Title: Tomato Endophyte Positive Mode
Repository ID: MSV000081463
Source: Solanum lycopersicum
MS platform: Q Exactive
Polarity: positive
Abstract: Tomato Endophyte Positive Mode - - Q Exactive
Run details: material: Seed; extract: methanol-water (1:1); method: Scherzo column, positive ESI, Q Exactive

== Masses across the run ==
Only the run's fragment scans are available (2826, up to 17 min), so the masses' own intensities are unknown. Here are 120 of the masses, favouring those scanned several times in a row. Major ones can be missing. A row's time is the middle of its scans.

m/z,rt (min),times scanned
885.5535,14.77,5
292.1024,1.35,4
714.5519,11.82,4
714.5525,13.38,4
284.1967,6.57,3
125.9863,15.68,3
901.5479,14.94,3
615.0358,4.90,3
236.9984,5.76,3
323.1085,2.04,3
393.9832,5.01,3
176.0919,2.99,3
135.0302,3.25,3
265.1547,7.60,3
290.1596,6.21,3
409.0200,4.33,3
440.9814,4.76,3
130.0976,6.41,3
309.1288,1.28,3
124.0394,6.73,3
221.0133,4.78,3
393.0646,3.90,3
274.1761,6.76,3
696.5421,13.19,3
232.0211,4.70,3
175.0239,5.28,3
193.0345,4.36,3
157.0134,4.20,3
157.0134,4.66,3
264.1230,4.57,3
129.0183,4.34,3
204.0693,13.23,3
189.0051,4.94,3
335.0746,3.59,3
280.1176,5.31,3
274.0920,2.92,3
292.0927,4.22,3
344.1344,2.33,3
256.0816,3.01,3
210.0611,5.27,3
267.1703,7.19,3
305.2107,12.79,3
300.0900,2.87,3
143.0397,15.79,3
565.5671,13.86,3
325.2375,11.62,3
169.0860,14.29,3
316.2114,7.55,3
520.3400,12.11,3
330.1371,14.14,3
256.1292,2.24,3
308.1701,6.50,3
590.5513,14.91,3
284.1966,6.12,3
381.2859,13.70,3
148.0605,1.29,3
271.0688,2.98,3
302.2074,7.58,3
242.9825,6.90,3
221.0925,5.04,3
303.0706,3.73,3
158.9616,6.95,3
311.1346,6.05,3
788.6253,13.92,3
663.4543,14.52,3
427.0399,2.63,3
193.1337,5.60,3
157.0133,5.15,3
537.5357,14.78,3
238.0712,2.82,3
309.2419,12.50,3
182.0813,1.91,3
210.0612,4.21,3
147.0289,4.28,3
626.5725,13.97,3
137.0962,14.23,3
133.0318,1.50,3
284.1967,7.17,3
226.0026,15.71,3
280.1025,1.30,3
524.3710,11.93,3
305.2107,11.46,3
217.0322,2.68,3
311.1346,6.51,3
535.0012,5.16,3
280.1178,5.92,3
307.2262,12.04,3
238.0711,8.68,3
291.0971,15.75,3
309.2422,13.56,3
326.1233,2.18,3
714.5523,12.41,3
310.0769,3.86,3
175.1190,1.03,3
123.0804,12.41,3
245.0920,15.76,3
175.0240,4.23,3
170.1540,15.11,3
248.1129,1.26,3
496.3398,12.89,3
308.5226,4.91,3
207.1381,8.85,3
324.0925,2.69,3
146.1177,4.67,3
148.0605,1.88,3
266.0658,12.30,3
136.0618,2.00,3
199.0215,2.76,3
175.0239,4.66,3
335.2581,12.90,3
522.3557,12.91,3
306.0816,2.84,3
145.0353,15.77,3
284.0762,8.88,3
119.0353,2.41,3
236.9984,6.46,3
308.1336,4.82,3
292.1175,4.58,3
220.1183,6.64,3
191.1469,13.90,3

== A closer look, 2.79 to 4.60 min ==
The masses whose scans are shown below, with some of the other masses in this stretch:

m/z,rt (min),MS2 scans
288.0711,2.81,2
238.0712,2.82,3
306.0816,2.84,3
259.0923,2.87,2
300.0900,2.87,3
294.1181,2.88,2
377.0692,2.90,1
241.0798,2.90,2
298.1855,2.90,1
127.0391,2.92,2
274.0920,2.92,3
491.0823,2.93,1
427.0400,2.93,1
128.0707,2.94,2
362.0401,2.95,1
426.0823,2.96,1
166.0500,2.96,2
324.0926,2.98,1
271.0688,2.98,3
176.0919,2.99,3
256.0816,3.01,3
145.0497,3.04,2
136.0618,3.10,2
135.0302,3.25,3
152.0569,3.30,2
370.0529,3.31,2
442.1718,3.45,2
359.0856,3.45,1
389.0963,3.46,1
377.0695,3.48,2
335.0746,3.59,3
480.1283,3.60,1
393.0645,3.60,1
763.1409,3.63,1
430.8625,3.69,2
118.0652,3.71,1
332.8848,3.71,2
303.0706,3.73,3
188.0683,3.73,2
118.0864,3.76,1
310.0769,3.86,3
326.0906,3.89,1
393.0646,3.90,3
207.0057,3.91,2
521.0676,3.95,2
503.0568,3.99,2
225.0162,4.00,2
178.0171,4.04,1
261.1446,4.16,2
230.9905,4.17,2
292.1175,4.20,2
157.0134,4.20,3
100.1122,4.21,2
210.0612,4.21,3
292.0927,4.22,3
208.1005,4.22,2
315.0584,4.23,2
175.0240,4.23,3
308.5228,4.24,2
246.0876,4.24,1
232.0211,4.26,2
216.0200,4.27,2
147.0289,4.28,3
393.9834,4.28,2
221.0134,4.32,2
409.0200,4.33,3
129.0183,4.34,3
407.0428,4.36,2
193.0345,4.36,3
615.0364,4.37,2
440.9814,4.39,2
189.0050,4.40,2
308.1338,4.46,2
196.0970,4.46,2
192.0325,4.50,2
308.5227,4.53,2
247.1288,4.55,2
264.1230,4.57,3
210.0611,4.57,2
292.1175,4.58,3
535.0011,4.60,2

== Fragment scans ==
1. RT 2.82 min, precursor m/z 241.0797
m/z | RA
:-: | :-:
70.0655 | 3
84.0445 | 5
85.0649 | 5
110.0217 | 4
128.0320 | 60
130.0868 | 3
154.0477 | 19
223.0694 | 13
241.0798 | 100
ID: C8H14N2NaO5+; most likely C8H14N2O5 as [M+Na]+. No structure assigned.
Peak assignments:
  m/z 70.0655 C4H8N+
  m/z 84.0445 C4H6NO+
  m/z 85.0649 C5H9O+
  m/z 110.0217 C3H5NNaO2+
  m/z 128.0320 C3H7NNaO3+
  m/z 130.0868 C6H12NO2+
  m/z 154.0477 C5H9NNaO3+ loss of C3H5NO2
  m/z 223.0694 C8H12N2NaO4+ loss of H2O
  m/z 241.0798 C8H14N2NaO5+ precursor

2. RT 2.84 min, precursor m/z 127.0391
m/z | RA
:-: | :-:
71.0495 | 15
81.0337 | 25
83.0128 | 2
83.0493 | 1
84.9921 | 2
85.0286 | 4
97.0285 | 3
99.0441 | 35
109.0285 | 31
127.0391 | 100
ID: Composition C6H7O3+; not identified further.
Peak assignments:
  m/z 71.0495 C4H7O+ loss of C2O2
  m/z 81.0337 C5H5O+ loss of CH2O2
  m/z 83.0128 C4H3O2+ loss of C2H4O
  m/z 83.0493 C5H7O+ loss of CO2
  m/z 84.9921 C3HO3+ loss of C3H6
  m/z 85.0286 C4H5O2+ loss of C2H2O
  m/z 97.0285 C5H5O2+ loss of CH2O
  m/z 99.0441 C5H7O2+ loss of CO
  m/z 109.0285 C6H5O2+ loss of H2O
  m/z 127.0391 C6H7O3+ precursor

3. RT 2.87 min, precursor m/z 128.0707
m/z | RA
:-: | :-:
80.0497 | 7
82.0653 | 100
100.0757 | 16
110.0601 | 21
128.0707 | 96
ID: Composition C6H10NO2+; not identified further.
Peak assignments:
  m/z 80.0497 C5H6N+ loss of CH4O2
  m/z 82.0653 C5H8N+ loss of CH2O2
  m/z 100.0757 C5H10NO+ loss of CO
  m/z 110.0601 C6H8NO+ loss of H2O
  m/z 128.0707 C6H10NO2+ precursor

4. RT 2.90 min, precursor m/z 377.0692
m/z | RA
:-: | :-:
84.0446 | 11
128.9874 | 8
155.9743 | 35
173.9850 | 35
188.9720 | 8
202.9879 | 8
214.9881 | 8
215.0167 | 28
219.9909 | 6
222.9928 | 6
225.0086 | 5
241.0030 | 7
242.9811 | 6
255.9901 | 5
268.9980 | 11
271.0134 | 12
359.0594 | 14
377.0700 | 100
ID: Composition C12H18NaO12+; not identified further. A better scan would help confirm this.

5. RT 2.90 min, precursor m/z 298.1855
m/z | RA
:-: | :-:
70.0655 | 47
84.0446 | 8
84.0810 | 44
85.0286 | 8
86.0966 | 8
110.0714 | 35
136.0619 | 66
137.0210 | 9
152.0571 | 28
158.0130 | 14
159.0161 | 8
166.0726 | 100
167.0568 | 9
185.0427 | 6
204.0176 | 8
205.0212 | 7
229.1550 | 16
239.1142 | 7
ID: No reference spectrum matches. Formula: undetermined. Low-mass fragments fit 110.0714 C5H8N3+, 86.0966 C5H12N+, 85.0286 C4H5O2+, 84.0810 C5H10N+, 84.0446 C4H6NO+, 70.0655 C4H8N+.

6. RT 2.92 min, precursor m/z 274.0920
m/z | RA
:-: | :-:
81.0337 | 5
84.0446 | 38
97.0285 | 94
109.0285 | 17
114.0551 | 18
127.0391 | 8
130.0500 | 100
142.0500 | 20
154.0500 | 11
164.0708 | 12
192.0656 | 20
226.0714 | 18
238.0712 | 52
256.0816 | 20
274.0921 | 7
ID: Composition C11H16NO7+; not identified further.
Peak assignments:
  m/z 81.0337 C5H5O+
  m/z 84.0446 C4H6NO+
  m/z 97.0285 C5H5O2+
  m/z 109.0285 C6H5O2+
  m/z 114.0551 C5H8NO2+
  m/z 127.0391 C6H7O3+
  m/z 130.0500 C5H8NO3+
  m/z 142.0500 C6H8NO3+
  m/z 154.0500 C7H8NO3+
  m/z 164.0708 C9H10NO2+
  m/z 192.0656 C10H10NO3+
  m/z 226.0714 C10H12NO5+ loss of CH4O2
  m/z 238.0712 C11H12NO5+ loss of 2 H2O
  m/z 256.0816 C11H14NO6+ loss of H2O
  m/z 274.0921 C11H16NO7+ precursor
Chance of each structure for C11H17NO8 [M+H-H2O]+:
  12% N-Fructosyl pyroglutamate, O=C(O)C1CCC(=O)N1CC1(O)OC(CO)C(O)C1O
  7% O=C(O)C1CCC(=O)N1CC1(O)OCC(O)C(O)C1O
  4% O=C(CN1C(=O)CCC1C(=O)O)C(O)C(O)C(O)CO
  77% something else

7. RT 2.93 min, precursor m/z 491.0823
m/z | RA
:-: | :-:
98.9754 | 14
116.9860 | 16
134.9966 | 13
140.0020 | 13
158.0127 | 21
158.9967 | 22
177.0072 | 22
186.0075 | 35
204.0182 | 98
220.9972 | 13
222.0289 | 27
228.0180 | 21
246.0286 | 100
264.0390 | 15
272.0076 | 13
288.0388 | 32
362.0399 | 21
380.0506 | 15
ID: Reads as metal adduct ion.

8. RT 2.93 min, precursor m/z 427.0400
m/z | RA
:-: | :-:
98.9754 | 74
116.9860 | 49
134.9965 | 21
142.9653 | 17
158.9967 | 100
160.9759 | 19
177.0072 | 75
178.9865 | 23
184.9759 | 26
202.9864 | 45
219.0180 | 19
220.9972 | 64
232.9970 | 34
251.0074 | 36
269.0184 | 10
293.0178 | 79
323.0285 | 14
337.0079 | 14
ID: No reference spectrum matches. Tentative formulas, best first: C10H21O14P2+ 0.69. If right, neutral C10H20O14P2, [M+H]+. Assuming C10H21O14P2+: fragments: 337.0079 C7H15O11P2+, 323.0285 C7H17O10P2+, 293.0178 C6H15O9P2+, 269.0184 C4H15O9P2+, 251.0074 C4H13O8P2+, 232.9970 C4H11O7P2+, 220.9972 C3H11O7P2+, 219.0180 C4H13O6P2+, 202.9864 C3H9O6P2+, 184.9759 C3H7O5P2+, 178.9865 CH9O6P2+, 177.0072 C2H11O5P2+, 160.9759 CH7O5P2+, 158.9967 C2H9O4P2+, 142.9653 CH5O4P2+, 116.9860 H7O3P2+. Losses from the precursor: C6H8O6 to 251.0074.

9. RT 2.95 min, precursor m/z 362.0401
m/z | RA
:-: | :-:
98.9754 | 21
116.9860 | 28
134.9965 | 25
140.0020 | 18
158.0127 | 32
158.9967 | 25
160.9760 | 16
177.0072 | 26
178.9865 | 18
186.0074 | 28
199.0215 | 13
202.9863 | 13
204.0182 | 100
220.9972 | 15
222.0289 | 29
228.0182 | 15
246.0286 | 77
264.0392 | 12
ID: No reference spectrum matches. Tentative formulas, best first: C14H14NNaO7P+ 0.10. Losses from the precursor: C6H8O6 to 186.0074.

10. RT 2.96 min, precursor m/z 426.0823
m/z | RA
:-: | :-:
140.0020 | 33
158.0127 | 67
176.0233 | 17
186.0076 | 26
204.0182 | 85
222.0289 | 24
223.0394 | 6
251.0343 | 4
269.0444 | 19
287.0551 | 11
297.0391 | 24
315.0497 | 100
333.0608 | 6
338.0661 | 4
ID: Reads as metal adduct ion.

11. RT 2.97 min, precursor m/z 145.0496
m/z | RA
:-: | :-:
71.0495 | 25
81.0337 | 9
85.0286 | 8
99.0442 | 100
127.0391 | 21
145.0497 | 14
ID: Composition C6H9O4+; not identified further.
Peak assignments:
  m/z 71.0495 C4H7O+ loss of C2H2O3
  m/z 81.0337 C5H5O+ loss of CH2O2 + H2O
  m/z 85.0286 C4H5O2+ loss of C2H4O2
  m/z 99.0442 C5H7O2+ loss of CH2O2
  m/z 127.0391 C6H7O3+ loss of H2O
  m/z 145.0497 C6H9O4+ precursor

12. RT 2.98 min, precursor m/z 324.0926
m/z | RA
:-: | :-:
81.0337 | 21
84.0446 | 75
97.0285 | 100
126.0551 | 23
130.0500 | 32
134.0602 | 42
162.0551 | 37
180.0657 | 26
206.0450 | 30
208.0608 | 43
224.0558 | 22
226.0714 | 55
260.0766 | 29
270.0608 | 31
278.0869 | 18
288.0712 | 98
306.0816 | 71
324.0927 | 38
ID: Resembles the [M+H]+ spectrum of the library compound (O=CC(NC(CCC(=O)O)C(=O)O)C(O)C(O)C(O)CO, m/z 310.1133); the precursor differs by +O -H2. Ion C11H18NO10+, neutral C11H17NO10. The formula is firmer than the structure.
Peak assignments:
  m/z 84.0446 C4H6NO+
  m/z 97.0285 C5H5O2+
  m/z 126.0551 C6H8NO2+
  m/z 130.0500 C5H8NO3+
  m/z 180.0657 C9H10NO3+
  m/z 206.0450 C10H8NO4+
  m/z 208.0608 C10H10NO4+
  m/z 224.0558 C10H10NO5+
  m/z 226.0714 C10H12NO5+
  m/z 260.0766 C10H14NO7+ loss of CH2O2 + H2O
  m/z 270.0608 C11H12NO7+ loss of 3 H2O
  m/z 278.0869 C10H16NO8+ loss of CH2O2
  m/z 288.0712 C11H14NO8+ loss of 2 H2O
  m/z 306.0816 C11H16NO9+ loss of H2O
  m/z 324.0927 C11H18NO10+ precursor

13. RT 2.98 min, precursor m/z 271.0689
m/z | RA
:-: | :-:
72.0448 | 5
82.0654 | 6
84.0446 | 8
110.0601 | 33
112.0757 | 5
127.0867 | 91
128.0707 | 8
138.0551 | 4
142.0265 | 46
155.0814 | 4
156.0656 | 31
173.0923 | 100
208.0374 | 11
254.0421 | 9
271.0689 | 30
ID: Composition C7H16N2O7P+; not identified further. Class: Carboxylic acids and derivatives.
Peak assignments:
  m/z 72.0448 C3H6NO+
  m/z 82.0654 C5H8N+
  m/z 84.0446 C4H6NO+
  m/z 110.0601 C6H8NO+
  m/z 112.0757 C6H10NO+
  m/z 127.0867 C6H11N2O+
  m/z 128.0707 C6H10NO2+
  m/z 138.0551 C7H8NO2+
  m/z 142.0265 C2H9NO4P+
  m/z 173.0923 C7H13N2O3+ loss of H3PO4
  m/z 208.0374 C6H11NO5P+ loss of CH5NO2
  m/z 254.0421 C7H13NO7P+ loss of NH3
  m/z 271.0689 C7H16N2O7P+ precursor

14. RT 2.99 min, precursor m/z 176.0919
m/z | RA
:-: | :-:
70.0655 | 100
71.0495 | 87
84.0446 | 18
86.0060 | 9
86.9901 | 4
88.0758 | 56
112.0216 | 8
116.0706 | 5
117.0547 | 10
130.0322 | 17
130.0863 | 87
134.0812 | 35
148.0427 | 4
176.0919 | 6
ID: C7H14NO4+; most likely C7H13NO4 as [M+H]+. No structure assigned.
Peak assignments:
  m/z 70.0655 C4H8N+
  m/z 71.0495 C4H7O+
  m/z 84.0446 C4H6NO+ loss of C3H8O3
  m/z 88.0758 C4H10NO+ loss of C3H4O3
  m/z 116.0706 C5H10NO2+ loss of C2H4O2
  m/z 117.0547 C5H9O3+ loss of C2H5NO
  m/z 130.0863 C6H12NO2+ loss of CH2O2
  m/z 134.0812 C5H12NO3+ loss of C2H2O
  m/z 176.0919 C7H14NO4+ precursor
Chance of each structure for C7H13NO4 [M+H]+:
  11% 5-acetamido-2-hydroxypentanoic acid, CC(=O)NCCCC(O)C(=O)O
  7% 2-acetamido-5-hydroxypentanoic acid, CC(=O)NC(CCCO)C(=O)O (in silico)
  82% something else

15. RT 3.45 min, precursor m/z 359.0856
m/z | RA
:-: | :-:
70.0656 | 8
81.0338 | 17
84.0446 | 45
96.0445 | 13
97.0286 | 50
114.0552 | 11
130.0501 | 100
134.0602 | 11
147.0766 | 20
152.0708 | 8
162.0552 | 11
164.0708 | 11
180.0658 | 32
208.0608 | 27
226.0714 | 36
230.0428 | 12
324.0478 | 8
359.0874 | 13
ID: C10H20N2O10P+; most likely C10H19N2O10P as [M+H]+. No structure assigned. Class: Carboxylic acids and derivatives.
Peak assignments:
  m/z 70.0656 C4H8N+
  m/z 81.0338 C5H5O+
  m/z 84.0446 C4H6NO+
  m/z 96.0445 C5H6NO+
  m/z 97.0286 C5H5O2+
  m/z 114.0552 C5H8NO2+
  m/z 130.0501 C5H8NO3+
  m/z 134.0602 C8H8NO+
  m/z 147.0766 C5H11N2O3+
  m/z 152.0708 C8H10NO2+
  m/z 162.0552 C9H8NO2+
  m/z 164.0708 C9H10NO2+
  m/z 180.0658 C9H10NO3+
  m/z 230.0428 C5H13NO7P+
  m/z 324.0478 C10H15NO9P+ loss of H2O + NH3
  m/z 359.0874 C10H20N2O10P+ precursor
Chance of each structure for C10H19N2O10P [M+H]+:
  21% NC(=O)CCC(NCC(=O)C(O)C(O)COP(=O)(O)O)C(=O)O (in silico)
  5% NC(=O)CCC(NC1OC(COP(=O)(O)O)C(O)C1O)C(=O)O
  74% something else

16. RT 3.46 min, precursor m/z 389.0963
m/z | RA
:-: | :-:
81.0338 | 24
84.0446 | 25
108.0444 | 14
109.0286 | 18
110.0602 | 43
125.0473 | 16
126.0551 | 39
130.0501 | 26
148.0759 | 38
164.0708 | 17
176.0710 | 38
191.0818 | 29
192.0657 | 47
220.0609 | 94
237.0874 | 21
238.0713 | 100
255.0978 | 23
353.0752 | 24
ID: C11H22N2O11P+; most likely C11H21N2O11P as [M+H]+. No structure assigned.
Peak assignments:
  m/z 81.0338 C5H5O+
  m/z 84.0446 C4H6NO+
  m/z 108.0444 C6H6NO+
  m/z 109.0286 C6H5O2+
  m/z 110.0602 C6H8NO+
  m/z 126.0551 C6H8NO2+
  m/z 130.0501 C5H8NO3+
  m/z 148.0759 C9H10NO+
  m/z 164.0708 C9H10NO2+
  m/z 176.0710 C10H10NO2+
  m/z 191.0818 C10H11N2O2+
  m/z 192.0657 C10H10NO3+
  m/z 353.0752 C11H18N2O9P+ loss of 2 H2O
Chance of each structure for C11H21N2O11P [M+H]+:
  11% NC(=O)CCC(NCC(=O)C(O)C(O)C(O)COP(=O)(O)O)C(=O)O (in silico)
  4% NC(=O)CCC(N)C(=O)OCC(=O)C(O)C(O)C(O)COP(=O)(O)O
  85% something else

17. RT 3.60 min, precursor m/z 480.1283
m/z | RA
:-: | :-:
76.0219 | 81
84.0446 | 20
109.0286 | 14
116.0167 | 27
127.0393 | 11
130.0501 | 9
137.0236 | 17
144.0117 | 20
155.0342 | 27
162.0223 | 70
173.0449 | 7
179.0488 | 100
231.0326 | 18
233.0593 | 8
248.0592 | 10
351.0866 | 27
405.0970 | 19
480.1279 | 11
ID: C17H26N3O11S+; most likely C17H25N3O11S as [M+H]+. No structure assigned.
Peak assignments:
  m/z 76.0219 C2H6NS+
  m/z 84.0446 C4H6NO+
  m/z 109.0286 C6H5O2+
  m/z 116.0167 C4H6NOS+
  m/z 127.0393 C6H7O3+
  m/z 130.0501 C5H8NO3+
  m/z 137.0236 C7H5O3+
  m/z 144.0117 C5H6NO2S+
  m/z 155.0342 C7H7O4+
  m/z 162.0223 C5H8NO3S+
  m/z 173.0449 C7H9O5+
  m/z 231.0326 C9H11O5S+
  m/z 248.0592 C9H14NO5S+
  m/z 351.0866 C12H19N2O8S+
  m/z 405.0970 C15H21N2O9S+ loss of C2H5NO2
  m/z 480.1279 C17H26N3O11S+ precursor

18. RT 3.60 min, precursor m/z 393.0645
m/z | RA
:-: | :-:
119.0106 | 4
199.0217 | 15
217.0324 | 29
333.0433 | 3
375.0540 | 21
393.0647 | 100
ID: [M+Na]+ of C12H18O13; probably Digalacturonate, O=C(O)C1OC(OC2C(C(=O)O)OC(O)C(O)C2O)C(O)C(O)C1O or a near isomer.
Peak assignments:
  m/z 119.0106 C5H4NaO2+
  m/z 199.0217 C6H8NaO6+
  m/z 217.0324 C6H10NaO7+
  m/z 333.0433 C10H14NaO11+ loss of C2H4O2
  m/z 375.0540 C12H16NaO12+ loss of H2O
  m/z 393.0647 C12H18NaO13+ precursor

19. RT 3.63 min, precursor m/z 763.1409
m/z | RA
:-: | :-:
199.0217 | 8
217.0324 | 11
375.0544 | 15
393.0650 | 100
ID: Appears at about the same time as scan 18, and together they fit one molecule, C12H18O13, as [M+Na]+ there and [2M+Na]+ here. The ion is then C24H36NaO26+.
Peak assignments:
  m/z 199.0217 C6H8NaO6+
  m/z 217.0324 C6H10NaO7+
  m/z 375.0544 C12H16NaO12+
  m/z 393.0650 C12H18NaO13+

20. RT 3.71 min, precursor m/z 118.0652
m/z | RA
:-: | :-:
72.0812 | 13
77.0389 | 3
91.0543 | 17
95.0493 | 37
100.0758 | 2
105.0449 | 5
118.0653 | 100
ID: Composition C8H8N+; not identified further. Another ion of the same compound would help confirm this.

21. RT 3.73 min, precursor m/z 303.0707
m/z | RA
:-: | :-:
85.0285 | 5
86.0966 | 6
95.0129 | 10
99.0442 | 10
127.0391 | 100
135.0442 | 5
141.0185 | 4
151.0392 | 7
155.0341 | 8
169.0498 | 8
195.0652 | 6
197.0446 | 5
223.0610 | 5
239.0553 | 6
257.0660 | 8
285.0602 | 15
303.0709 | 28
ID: Precursor ion composition C12H15O9+; no structure assigned.
Peak assignments:
  m/z 85.0285 C4H5O2+
  m/z 95.0129 C5H3O2+
  m/z 99.0442 C5H7O2+
  m/z 127.0391 C6H7O3+
  m/z 135.0442 C8H7O2+
  m/z 141.0185 C6H5O4+
  m/z 151.0392 C8H7O3+
  m/z 155.0341 C7H7O4+
  m/z 169.0498 C8H9O4+
  m/z 195.0652 C10H11O4+
  m/z 197.0446 C9H9O5+
  m/z 223.0610 C11H11O5+ loss of CH4O4
  m/z 239.0553 C11H11O6+ loss of CH2O2 + H2O
  m/z 257.0660 C11H13O7+ loss of CH2O2
  m/z 285.0602 C12H13O8+ loss of H2O
  m/z 303.0709 C12H15O9+ precursor

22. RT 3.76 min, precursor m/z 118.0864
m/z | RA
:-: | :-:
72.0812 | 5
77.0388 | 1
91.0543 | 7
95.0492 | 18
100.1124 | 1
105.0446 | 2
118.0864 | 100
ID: Tentative composition C5H12NO2+. Possibly formed in the source.

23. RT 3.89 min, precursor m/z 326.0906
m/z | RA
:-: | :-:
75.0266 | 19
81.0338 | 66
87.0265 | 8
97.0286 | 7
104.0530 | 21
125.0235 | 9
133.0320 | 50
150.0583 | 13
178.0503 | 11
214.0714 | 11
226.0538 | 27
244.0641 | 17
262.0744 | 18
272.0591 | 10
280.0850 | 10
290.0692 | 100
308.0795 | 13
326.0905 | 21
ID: C11H20NO8S+; most likely C11H19NO8S as [M+H]+. No structure assigned.
Peak assignments:
  m/z 75.0266 C3H7S+
  m/z 81.0338 C5H5O+
  m/z 87.0265 C4H7S+
  m/z 97.0286 C5H5O2+
  m/z 104.0530 C4H10NS+
  m/z 125.0235 C6H5O3+
  m/z 133.0320 C5H9O2S+
  m/z 150.0583 C5H12NO2S+
  m/z 178.0503 C9H8NO3+
  m/z 214.0714 C9H12NO5+
  m/z 226.0538 C10H12NO3S+
  m/z 244.0641 C10H14NO4S+
  m/z 262.0744 C10H16NO5S+ loss of CH2O2 + H2O
  m/z 272.0591 C11H14NO5S+ loss of 3 H2O
  m/z 280.0850 C10H18NO6S+ loss of CH2O2
  m/z 290.0692 C11H16NO6S+ loss of 2 H2O
  m/z 308.0795 C11H18NO7S+ loss of H2O
  m/z 326.0905 C11H20NO8S+ precursor
Chance of each structure for C11H19NO8S [M+H]+:
  17% CSCCC(NC(=O)C1OC(O)C(O)C(O)C1O)C(=O)O (in silico)
  83% something else

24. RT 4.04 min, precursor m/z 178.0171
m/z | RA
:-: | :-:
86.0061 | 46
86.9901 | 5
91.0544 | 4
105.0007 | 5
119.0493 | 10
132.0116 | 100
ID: Composition C5H8NO4S+; not identified further.
Peak assignments:
  m/z 86.0061 C3H4NS+ loss of C2H4O4
  m/z 86.9901 C3H3OS+ loss of C2H5NO3
  m/z 105.0007 C3H5O2S+ loss of C2H3NO2
  m/z 132.0116 C4H6NO2S+ loss of CH2O2

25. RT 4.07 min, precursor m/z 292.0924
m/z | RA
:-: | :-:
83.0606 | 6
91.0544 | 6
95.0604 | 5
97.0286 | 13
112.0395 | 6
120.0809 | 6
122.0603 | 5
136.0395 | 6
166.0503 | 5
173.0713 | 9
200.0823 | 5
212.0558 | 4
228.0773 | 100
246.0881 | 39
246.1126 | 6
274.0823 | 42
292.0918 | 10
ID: Tentative composition C13H14N3O5+.
Peak assignments:
  m/z 83.0606 C4H7N2+
  m/z 91.0544 C7H7+
  m/z 95.0604 C5H7N2+
  m/z 97.0286 C5H5O2+
  m/z 112.0395 C5H6NO2+
  m/z 120.0809 C8H10N+
  m/z 122.0603 C7H8NO+
  m/z 136.0395 C7H6NO2+
  m/z 166.0503 C8H8NO3+
  m/z 173.0713 C10H9N2O+
  m/z 200.0823 C11H10N3O+ loss of C2H4O4
  m/z 212.0558 C9H10NO5+ loss of C4H4N2
  m/z 228.0773 C12H10N3O2+ loss of CH2O2 + H2O
  m/z 246.0881 C12H12N3O3+ loss of CH2O2
  m/z 274.0823 C13H12N3O4+ loss of H2O
  m/z 292.0918 C13H14N3O5+ precursor

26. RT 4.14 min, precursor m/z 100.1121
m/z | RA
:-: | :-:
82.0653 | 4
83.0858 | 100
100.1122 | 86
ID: Composition C6H14N+; not identified further.
Peak assignments:
  m/z 83.0858 C6H11+ loss of NH3
  m/z 100.1122 C6H14N+ precursor

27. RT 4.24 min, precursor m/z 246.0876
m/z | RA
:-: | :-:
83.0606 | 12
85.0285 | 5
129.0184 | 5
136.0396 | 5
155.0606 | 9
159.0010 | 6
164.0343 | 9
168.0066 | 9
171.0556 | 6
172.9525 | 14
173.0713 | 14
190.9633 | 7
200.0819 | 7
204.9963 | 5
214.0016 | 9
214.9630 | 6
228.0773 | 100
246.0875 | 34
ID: Composition C12H12N3O3+; not identified further.
Peak assignments:
  m/z 83.0606 C4H7N2+
  m/z 85.0285 C4H5O2+
  m/z 136.0396 C7H6NO2+
  m/z 155.0606 C10H7N2+ loss of C2H5NO3
  m/z 164.0343 C8H6NO3+ loss of C4H6N2
  m/z 171.0556 C10H7N2O+ loss of C2H5NO2
  m/z 173.0713 C10H9N2O+ loss of C2H3NO2
  m/z 200.0819 C11H10N3O+ loss of CH2O2
  m/z 228.0773 C12H10N3O2+ loss of H2O
  m/z 246.0875 C12H12N3O3+ precursor

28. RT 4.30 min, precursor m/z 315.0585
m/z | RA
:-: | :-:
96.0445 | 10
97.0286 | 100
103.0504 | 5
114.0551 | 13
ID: [M+H]+ of C8H15N2O9P; best candidate, uncertain: Phosphoribosyl-N-formylglycineamide, O=CNCC(=O)NC1OC(COP(=O)(O)O)C(O)C1O. Class: Pyrimidine nucleotides.
Peak assignments:
  m/z 96.0445 C5H6NO+
  m/z 97.0286 C5H5O2+
  m/z 103.0504 C3H7N2O2+
  m/z 114.0551 C5H8NO2+
Chance of each structure for C8H15N2O9P [M+H]+:
  56% Phosphoribosyl-N-formylglycineamide, O=CNCC(=O)NC1OC(COP(=O)(O)O)C(O)C1O
  4% O=CNCC(=O)NC1OCC(O)C(O)C1OP(=O)(O)O
  4% NC(=O)CN(C=O)C1OC(CO)C(O)C1OP(=O)(O)O
  36% something else

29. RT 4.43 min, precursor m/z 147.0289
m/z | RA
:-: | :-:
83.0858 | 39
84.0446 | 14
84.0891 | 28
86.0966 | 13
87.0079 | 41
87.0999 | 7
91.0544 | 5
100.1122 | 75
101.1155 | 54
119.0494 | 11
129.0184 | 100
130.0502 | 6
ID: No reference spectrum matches. Formula: undetermined. Losses from the precursor: H2O to 129.0184, C2H4O2 to 87.0079. Low-mass fragments fit 129.0184 C5H5O4+, 87.0079 C3H3O3+, 84.0446 C4H6NO+.

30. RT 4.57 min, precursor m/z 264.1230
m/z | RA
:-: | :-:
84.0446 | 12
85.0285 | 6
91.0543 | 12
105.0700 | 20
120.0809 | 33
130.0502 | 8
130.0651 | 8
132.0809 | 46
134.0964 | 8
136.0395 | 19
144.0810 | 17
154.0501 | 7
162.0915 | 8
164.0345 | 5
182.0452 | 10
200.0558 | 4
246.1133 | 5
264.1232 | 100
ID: Composition C14H18NO4+; not identified further.
Peak assignments:
  m/z 84.0446 C4H6NO+
  m/z 85.0285 C4H5O2+
  m/z 91.0543 C7H7+
  m/z 105.0700 C8H9+
  m/z 120.0809 C8H10N+
  m/z 130.0502 C5H8NO3+
  m/z 130.0651 C9H8N+
  m/z 132.0809 C9H10N+
  m/z 134.0964 C9H12N+
  m/z 136.0395 C7H6NO2+
  m/z 144.0810 C10H10N+
  m/z 154.0501 C7H8NO3+
  m/z 162.0915 C10H12NO+
  m/z 164.0345 C8H6NO3+
  m/z 182.0452 C8H8NO4+ loss of C6H10
  m/z 246.1133 C14H16NO3+ loss of H2O
  m/z 264.1232 C14H18NO4+ precursor

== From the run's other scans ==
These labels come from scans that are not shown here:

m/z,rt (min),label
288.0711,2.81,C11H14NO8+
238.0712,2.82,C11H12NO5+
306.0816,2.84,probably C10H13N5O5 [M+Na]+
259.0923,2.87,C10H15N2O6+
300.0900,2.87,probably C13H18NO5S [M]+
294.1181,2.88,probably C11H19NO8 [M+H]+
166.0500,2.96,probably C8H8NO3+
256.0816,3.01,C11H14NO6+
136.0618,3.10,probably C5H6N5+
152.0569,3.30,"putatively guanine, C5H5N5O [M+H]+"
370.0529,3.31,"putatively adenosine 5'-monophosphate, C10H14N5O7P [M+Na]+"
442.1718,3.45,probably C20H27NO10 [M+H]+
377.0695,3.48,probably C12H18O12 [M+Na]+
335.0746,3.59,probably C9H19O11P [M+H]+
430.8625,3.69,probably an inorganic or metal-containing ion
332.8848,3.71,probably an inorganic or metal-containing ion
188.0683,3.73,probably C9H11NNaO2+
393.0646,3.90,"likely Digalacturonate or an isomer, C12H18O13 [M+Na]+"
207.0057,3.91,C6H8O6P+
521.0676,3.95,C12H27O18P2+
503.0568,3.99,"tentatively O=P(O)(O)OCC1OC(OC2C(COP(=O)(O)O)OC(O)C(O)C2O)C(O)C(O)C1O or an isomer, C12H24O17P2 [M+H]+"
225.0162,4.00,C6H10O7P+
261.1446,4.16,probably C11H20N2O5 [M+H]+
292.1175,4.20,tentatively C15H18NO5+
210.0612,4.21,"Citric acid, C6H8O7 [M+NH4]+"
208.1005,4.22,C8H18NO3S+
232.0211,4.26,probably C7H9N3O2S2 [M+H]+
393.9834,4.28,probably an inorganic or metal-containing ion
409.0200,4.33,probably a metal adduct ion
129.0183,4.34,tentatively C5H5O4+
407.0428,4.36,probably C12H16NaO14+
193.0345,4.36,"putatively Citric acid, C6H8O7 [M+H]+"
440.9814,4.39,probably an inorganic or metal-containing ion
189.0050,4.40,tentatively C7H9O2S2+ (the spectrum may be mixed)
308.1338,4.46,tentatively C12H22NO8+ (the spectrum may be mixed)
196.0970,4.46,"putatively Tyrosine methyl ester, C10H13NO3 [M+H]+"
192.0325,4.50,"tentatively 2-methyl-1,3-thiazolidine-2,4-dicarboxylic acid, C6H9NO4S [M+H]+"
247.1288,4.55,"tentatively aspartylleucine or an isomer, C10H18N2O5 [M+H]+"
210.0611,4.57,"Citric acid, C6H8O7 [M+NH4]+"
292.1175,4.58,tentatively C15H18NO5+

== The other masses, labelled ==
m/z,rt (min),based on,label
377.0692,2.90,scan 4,probably C12H18NaO12+
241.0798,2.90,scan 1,probably C8H14N2O5 [M+Na]+
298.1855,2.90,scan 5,unknown
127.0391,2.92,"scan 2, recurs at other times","C6H7O3+ (perhaps background, or a peak's tail)"
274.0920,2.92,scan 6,C11H16NO7+
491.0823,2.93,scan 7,probably a metal adduct ion
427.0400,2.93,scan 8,unknown
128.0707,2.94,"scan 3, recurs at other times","C6H10NO2+ (perhaps background, or a peak's tail)"
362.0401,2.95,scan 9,unknown
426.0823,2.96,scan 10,probably a metal adduct ion
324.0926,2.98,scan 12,probably C11H17NO10 [M+H]+
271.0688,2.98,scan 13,C7H16N2O7P+
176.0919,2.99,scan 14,probably C7H13NO4 [M+H]+
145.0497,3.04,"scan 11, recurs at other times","C6H9O4+ (perhaps background, or a peak's tail)"
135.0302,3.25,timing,probably [M+H-NH3]+ of the molecule that gives 152.0569 (putatively guanine)
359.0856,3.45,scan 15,probably C10H19N2O10P [M+H]+
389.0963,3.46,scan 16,probably C11H21N2O11P [M+H]+
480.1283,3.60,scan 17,probably C17H25N3O11S [M+H]+
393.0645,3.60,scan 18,"likely Digalacturonate or an isomer, C12H18O13 [M+Na]+"
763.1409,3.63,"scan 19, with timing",probably [2M+Na]+ of the molecule that gives 393.0645 (likely Digalacturonate or an isomer)
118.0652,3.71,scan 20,probably C8H8N+
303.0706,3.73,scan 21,C12H15O9+
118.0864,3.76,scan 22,tentatively C5H12NO2+
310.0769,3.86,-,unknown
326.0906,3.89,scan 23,probably C11H19NO8S [M+H]+
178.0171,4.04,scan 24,C5H8NO4S+
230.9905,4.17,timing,probably [M+K]+ of the molecule that gives 210.0612 (Citric acid)
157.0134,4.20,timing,probably [M+H-2H2O]+ of the molecule that gives 210.0612 (Citric acid)
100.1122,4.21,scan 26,C6H14N+
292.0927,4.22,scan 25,tentatively C13H14N3O5+
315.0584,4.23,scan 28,"tentatively Phosphoribosyl-N-formylglycineamide, C8H15N2O9P [M+H]+"
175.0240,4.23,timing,probably [M+H-H2O]+ of the molecule that gives 210.0612 (Citric acid)
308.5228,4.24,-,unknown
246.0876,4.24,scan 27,C12H12N3O3+
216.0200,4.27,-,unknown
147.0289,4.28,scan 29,unknown
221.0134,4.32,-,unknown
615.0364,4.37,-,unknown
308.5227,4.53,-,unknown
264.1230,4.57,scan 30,C14H18NO4+
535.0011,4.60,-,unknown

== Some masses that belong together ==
- At 3.30 min, 2 masses probably come from one molecule, putatively guanine (C5H5N5O): 152.0569 [M+H]+ and 135.0302 [M+H-NH3]+.
- At 3.60 min, 2 masses probably come from one molecule, likely Digalacturonate or an isomer (C12H18O13): 393.0645 [M+Na]+ and 763.1409 [2M+Na]+.
- At 4.21 min, 4 masses probably come from one molecule, Citric acid (C6H8O7): 210.0612 [M+NH4]+, 230.9905 [M+K]+, 175.0240 [M+H-H2O]+ and 157.0134 [M+H-2H2O]+.